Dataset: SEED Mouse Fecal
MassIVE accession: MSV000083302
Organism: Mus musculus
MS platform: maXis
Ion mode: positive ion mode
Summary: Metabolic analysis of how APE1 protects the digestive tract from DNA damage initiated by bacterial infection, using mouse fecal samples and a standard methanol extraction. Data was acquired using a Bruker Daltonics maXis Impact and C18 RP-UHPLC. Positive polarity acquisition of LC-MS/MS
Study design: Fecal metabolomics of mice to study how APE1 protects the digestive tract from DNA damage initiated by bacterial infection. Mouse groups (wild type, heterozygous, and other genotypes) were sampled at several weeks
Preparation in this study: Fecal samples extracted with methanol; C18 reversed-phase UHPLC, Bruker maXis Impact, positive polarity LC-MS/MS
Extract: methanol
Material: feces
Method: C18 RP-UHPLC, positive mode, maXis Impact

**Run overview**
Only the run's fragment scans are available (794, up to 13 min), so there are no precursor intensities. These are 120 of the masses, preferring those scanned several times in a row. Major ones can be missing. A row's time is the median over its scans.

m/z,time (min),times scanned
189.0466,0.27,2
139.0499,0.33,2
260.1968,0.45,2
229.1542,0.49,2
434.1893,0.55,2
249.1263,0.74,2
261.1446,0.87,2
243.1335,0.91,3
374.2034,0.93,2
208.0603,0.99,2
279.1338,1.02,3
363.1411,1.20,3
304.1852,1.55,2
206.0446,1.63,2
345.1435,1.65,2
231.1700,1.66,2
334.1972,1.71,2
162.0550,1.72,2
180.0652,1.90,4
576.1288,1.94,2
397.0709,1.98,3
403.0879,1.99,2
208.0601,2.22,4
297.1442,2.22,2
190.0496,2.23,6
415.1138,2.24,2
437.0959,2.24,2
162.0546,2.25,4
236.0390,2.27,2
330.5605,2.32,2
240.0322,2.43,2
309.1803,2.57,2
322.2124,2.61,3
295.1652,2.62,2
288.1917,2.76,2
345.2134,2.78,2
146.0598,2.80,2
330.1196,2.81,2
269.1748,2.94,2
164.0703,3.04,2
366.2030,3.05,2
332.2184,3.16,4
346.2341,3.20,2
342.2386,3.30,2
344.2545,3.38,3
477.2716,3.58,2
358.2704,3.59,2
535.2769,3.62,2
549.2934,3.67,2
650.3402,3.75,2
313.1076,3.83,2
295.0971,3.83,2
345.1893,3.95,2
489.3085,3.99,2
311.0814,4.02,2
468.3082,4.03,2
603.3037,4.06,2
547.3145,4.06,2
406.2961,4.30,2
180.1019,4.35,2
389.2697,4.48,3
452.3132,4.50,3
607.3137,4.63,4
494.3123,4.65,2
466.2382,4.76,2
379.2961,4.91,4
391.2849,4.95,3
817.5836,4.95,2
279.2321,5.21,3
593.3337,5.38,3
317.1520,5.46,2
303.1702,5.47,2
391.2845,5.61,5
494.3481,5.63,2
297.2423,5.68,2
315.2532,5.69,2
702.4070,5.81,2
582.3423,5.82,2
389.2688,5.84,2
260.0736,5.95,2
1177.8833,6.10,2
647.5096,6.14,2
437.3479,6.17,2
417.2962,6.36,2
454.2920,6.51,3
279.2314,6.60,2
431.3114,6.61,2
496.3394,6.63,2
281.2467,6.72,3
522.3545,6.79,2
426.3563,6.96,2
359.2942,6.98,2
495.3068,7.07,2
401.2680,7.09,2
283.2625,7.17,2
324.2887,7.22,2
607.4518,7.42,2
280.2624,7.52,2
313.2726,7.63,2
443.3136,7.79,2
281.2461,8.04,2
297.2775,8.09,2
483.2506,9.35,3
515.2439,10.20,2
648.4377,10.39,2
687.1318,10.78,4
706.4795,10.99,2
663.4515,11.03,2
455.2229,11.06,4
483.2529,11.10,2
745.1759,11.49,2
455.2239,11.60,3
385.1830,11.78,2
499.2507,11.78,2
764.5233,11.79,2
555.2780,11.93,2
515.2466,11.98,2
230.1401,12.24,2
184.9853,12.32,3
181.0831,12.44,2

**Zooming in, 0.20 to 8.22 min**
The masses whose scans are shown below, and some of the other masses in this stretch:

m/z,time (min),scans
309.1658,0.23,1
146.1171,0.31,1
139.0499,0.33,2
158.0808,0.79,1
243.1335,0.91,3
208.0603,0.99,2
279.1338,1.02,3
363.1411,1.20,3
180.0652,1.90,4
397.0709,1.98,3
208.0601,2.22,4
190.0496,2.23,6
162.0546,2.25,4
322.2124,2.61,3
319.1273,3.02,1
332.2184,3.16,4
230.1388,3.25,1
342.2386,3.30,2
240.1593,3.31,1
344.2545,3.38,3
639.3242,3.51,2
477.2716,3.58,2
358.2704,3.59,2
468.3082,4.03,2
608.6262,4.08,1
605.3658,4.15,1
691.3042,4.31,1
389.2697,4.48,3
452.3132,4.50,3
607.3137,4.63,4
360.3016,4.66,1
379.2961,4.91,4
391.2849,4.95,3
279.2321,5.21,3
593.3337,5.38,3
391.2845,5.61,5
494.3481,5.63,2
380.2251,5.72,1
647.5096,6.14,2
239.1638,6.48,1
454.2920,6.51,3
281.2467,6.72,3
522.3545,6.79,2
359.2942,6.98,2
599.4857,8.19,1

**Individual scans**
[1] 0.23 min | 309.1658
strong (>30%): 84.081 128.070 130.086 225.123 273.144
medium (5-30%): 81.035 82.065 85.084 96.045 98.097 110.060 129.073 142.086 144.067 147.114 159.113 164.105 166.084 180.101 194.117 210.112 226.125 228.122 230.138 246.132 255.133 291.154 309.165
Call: Formula C12H24N2O7, ion [M+H]+. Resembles fructosyl-lysine (NC(CCCCNCC(=O)C(O)C(O)C(O)CO)C(=O)O) but not peak for peak; possibly an isomer. (Carboxylic acids and derivatives).
Assigned peaks: 82.065 = C5H8N+; 84.081 = C5H10N+; 96.045 = C5H6NO+; 98.097 = C6H12N+; 110.060 = C6H8NO+; 128.070 = C6H10NO2+; 130.086 = C6H12NO2+; 142.086 = C7H12NO2+; 180.101 = C10H14NO2+; 194.117 = C11H16NO2+; 210.112 = C11H16NO3+; 225.123 = C11H17N2O3+; 228.122 = C11H18NO4+; 255.133 = C12H19N2O4+; 273.144 = C12H21N2O5+; 291.154 = C12H23N2O6+; 309.165 = C12H25N2O7+ precursor

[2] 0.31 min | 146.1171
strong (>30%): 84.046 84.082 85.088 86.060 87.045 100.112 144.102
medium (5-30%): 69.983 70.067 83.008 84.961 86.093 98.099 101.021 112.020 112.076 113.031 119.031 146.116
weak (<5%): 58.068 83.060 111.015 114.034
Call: Composition C7H16NO2+; not identified further. Confidence 1.00. Class: Carboxylic acids and derivatives.
Assigned peaks: 84.082 = C5H10N+; 86.060 = C4H8NO+; 87.045 = C4H7O2+; 100.112 = C6H14N+; 112.076 = C6H10NO+; 146.116 = C7H16NO2+ precursor

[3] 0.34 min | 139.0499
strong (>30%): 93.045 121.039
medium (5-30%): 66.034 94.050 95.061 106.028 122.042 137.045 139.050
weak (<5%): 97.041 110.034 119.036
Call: [M+H]+ of Urocanic acid (C6H6N2O2); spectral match. C(=Cc1cnc[nH]1)C(=O)O. (Organoheterocyclic compounds > Azoles).
Assigned peaks: 66.034 = C4H4N+; 93.045 = C5H5N2+; 95.061 = C5H7N2+; 121.039 = C6H5N2O+

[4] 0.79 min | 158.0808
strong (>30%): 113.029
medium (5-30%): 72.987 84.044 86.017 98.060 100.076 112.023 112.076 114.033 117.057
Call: Ion formula probably C7H12NO3+. The call may need more than this one scan. Much of the strong signal is not assigned to this ion.

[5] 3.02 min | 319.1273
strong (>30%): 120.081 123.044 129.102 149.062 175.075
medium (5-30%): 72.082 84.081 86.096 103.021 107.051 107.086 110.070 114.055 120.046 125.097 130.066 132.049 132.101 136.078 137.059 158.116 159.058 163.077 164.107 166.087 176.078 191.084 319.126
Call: Ion formula probably C16H19N2O5+. The call may need more than this one scan. Confidence 0.50.
Assigned peaks: 84.081 = C5H10N+; 86.096 = C5H12N+; 107.086 = C8H11+; 114.055 = C5H8NO2+; 120.081 = C8H10N+; 123.044 = C7H7O2+; 129.102 = C6H13N2O+; 130.066 = C9H8N+; 132.101 = C6H14NO2+; 137.059 = C8H9O2+; 164.107 = C10H14NO+; 166.087 = C9H12NO2+; 175.075 = C11H11O2+; 319.126 = C16H19N2O5+ precursor

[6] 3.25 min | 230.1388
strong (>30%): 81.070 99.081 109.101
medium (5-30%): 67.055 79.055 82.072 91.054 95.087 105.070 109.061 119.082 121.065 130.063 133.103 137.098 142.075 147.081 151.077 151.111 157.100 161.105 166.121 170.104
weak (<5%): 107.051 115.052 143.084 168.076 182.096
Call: Composition C11H20NO4+; not identified further. Confidence 0.99.
Assigned peaks: 81.070 = C6H9+; 91.054 = C7H7+; 99.081 = C6H11O+; 105.070 = C8H9+; 109.101 = C8H13+; 121.065 = C8H9O+; 147.081 = C10H11O+; 151.111 = C10H15O+

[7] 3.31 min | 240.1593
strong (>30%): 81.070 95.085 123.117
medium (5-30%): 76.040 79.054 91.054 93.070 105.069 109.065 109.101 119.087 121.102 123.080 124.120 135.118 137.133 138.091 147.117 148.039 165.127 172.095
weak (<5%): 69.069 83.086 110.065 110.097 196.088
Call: Composition C13H22NO3+; not identified further. Confidence 0.99. Class: Carboxylic acids and derivatives.
Assigned peaks: 79.054 = C6H7+; 81.070 = C6H9+; 91.054 = C7H7+; 93.070 = C7H9+; 95.085 = C7H11+; 105.069 = C8H9+; 109.065 = C7H9O+; 109.101 = C8H13+; 123.080 = C8H11O+; 123.117 = C9H15+; 135.118 = C10H15+; 137.133 = C10H17+; 138.091 = C8H12NO+; 147.117 = C11H15+; 165.127 = C11H17O+; 172.095 = C8H14NO3+

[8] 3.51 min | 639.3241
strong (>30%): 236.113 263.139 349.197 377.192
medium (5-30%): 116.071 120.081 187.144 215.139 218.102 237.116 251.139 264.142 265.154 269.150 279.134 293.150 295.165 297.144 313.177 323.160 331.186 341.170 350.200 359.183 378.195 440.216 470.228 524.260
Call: C30H47N4O11+; most likely C30H46N4O11 as [M+H]+. No structure assigned. Confidence 0.91. Class: Carboxylic acids and derivatives.
Candidates for C30H46N4O11 [M+H]+, with the chance of each: CC(C)CC(NC(=O)C(NCC(=O)C(O)C(O)C(O)CO)C(C)O)C(=O)NC(Cc1ccccc1)C(=O)N1CCCC1C(=O)O (in silico): 0.09; CCC(C)C(NC(=O)C(NCC(=O)C(O)C(O)C(O)CO)C(C)O)C(=O)NC(Cc1ccccc1)C(=O)N1CCCC1C(=O)O (in silico): 0.09; not listed: 0.82
Assigned peaks: 116.071 = C5H10NO2+; 120.081 = C8H10N+; 187.144 = C9H19N2O2+; 215.139 = C10H19N2O3+; 218.102 = C9H16NO5+; 236.113 = C9H18NO6+; 251.139 = C13H19N2O3+; 263.139 = C14H19N2O3+; 265.154 = C14H21N2O3+; 269.150 = C13H21N2O4+; 279.134 = C14H19N2O4+; 293.150 = C15H21N2O4+; 295.165 = C15H23N2O4+; 297.144 = C14H21N2O5+; 313.177 = C15H25N2O5+; 323.160 = C16H23N2O5+; 331.186 = C15H27N2O6+; 341.170 = C16H25N2O6+; 349.197 = C15H29N2O7+; 377.192 = C16H29N2O8+; 524.260 = C25H38N3O9+

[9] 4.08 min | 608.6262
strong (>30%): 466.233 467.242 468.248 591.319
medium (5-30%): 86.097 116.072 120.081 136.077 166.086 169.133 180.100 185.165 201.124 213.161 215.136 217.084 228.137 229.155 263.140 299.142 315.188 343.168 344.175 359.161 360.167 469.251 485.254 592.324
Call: Low-mass fragments fit 136.077 C8H10NO+, 120.081 C8H10N+. Formula: undetermined. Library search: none.

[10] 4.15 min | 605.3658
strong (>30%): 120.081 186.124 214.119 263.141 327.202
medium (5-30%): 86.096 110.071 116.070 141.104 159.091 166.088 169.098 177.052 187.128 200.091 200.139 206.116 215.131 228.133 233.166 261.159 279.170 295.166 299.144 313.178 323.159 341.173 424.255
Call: Low-mass fragments fit 159.091 C10H11N2+, 120.081 C8H10N+, 116.070 C5H10NO2+, 86.096 C5H12N+. Formula: undetermined. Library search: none.

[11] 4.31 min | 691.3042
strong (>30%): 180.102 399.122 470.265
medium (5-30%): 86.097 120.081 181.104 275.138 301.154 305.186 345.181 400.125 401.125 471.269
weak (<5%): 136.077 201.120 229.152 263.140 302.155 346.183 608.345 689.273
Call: Low-mass fragments fit 120.081 C8H10N+, 86.097 C5H12N+. Formula: undetermined. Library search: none.

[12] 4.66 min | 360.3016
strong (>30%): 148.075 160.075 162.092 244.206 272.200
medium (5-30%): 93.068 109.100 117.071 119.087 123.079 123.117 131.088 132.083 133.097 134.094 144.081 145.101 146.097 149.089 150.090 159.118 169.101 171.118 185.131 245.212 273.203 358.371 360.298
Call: Low-mass fragments fit 146.097 C10H12N+, 145.101 C11H13+, 144.081 C10H10N+, 123.117 C9H15+. Formula candidates: C22H38N3O+, score 0.15. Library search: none.

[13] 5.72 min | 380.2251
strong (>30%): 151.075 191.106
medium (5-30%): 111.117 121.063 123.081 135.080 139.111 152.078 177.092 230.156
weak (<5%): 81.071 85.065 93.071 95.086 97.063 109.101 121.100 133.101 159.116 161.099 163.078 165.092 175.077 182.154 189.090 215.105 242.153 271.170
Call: C21H34NO3S+; most likely C21H33NO3S as [M+H]+. No structure assigned. Confidence 0.88. Class: Benzopyrans.
Candidates for C21H33NO3S [M+H]+, with the chance of each: CSCCNC(=O)C(C)CCCC1(C)CCc2cc(O)c(C)c(C)c2O1 (in silico): 0.20; not listed: 0.80
Assigned peaks: 111.117 = C8H15+; 121.100 = C9H13+; 123.081 = C8H11O+; 133.101 = C10H13+; 135.080 = C9H11O+; 139.111 = C9H15O+; 151.075 = C9H11O2+; 159.116 = C12H15+; 163.078 = C7H15O2S+; 177.092 = C11H13O2+; 191.106 = C12H15O2+; 230.156 = C12H24NOS+; 242.153 = C16H20NO+; 271.170 = C18H23O2+

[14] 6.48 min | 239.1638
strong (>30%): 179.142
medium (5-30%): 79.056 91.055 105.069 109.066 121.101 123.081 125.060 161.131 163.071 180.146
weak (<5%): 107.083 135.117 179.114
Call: C14H23O3+; most likely C14H22O3 as [M+H]+. No structure assigned. Confidence 0.87.
Candidates for C14H22O3 [M+H]+, with the chance of each: (4,4,6,7-tetramethyl-2-oxo-7-bicyclo[4.2.0]octanyl) acetate, CC(=O)OC1(C)CC2C(=O)CC(C)(C)CC21C: 0.11; 3-(2,6,6-trimethyl-3-oxocyclohexen-1-yl)propyl acetate, CC(=O)OCCCC1=C(C)C(=O)CCC1(C)C: 0.06; (5-hexyl-1-methyl-4-oxocyclopent-2-en-1-yl) acetate, CCCCCCC1C(=O)C=CC1(C)OC(C)=O: 0.03; methyl 2-methyl-4-oxo-6-pentylcyclohex-2-ene-1-carboxylate, CCCCCC1CC(=O)C=C(C)C1C(=O)OC: 0.03; not listed: 0.77
Assigned peaks: 105.069 = C8H9+; 121.101 = C9H13+; 123.081 = C8H11O+; 125.060 = C7H9O2+; 135.117 = C10H15+; 179.142 = C12H19O+

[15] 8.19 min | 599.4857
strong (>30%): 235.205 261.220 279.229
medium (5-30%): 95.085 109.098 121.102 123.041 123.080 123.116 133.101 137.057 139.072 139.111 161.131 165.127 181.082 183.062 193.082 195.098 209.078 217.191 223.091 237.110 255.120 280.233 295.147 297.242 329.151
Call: Low-mass fragments fit 133.101 C10H13+, 123.116 C9H15+, 121.102 C9H13+. Formula: undetermined. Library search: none.

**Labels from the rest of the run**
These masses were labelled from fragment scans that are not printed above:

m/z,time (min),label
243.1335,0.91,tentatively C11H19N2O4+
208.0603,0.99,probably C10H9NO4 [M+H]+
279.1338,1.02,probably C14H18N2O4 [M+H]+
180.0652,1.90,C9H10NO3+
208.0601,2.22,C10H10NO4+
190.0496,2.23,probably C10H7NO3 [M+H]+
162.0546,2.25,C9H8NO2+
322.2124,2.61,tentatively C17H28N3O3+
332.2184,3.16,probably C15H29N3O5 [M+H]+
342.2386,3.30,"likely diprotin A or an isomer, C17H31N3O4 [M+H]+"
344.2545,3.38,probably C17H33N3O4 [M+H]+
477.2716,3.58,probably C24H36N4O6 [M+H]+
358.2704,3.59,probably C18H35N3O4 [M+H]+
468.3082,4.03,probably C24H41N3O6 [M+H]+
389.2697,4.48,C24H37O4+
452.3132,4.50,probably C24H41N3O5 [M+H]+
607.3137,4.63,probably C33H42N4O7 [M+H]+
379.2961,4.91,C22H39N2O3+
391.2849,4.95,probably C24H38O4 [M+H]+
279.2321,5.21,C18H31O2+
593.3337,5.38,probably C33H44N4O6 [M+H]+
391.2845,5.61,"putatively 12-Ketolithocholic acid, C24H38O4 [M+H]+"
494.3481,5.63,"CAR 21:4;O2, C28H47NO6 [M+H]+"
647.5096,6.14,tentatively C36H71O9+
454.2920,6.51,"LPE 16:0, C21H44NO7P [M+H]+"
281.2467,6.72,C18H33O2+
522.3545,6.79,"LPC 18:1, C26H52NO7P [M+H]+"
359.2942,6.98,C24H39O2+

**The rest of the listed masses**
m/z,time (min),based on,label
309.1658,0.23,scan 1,"tentatively fructosyl-lysine or an isomer, C12H24N2O7 [M+H]+"
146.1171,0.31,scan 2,C7H16NO2+
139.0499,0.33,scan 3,"putatively Urocanic acid, C6H6N2O2 [M+H]+"
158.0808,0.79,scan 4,tentatively C7H12NO3+ (the spectrum may be mixed)
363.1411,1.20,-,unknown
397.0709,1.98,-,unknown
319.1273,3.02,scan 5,tentatively C16H19N2O5+
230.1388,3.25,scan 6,C11H20NO4+
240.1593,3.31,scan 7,C13H22NO3+
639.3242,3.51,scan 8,probably C30H46N4O11 [M+H]+
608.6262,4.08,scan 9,unknown
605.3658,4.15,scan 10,unknown
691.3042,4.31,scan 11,unknown
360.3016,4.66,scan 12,unknown
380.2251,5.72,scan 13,probably C21H33NO3S [M+H]+
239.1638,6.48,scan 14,probably C14H22O3 [M+H]+
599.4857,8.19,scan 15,unknown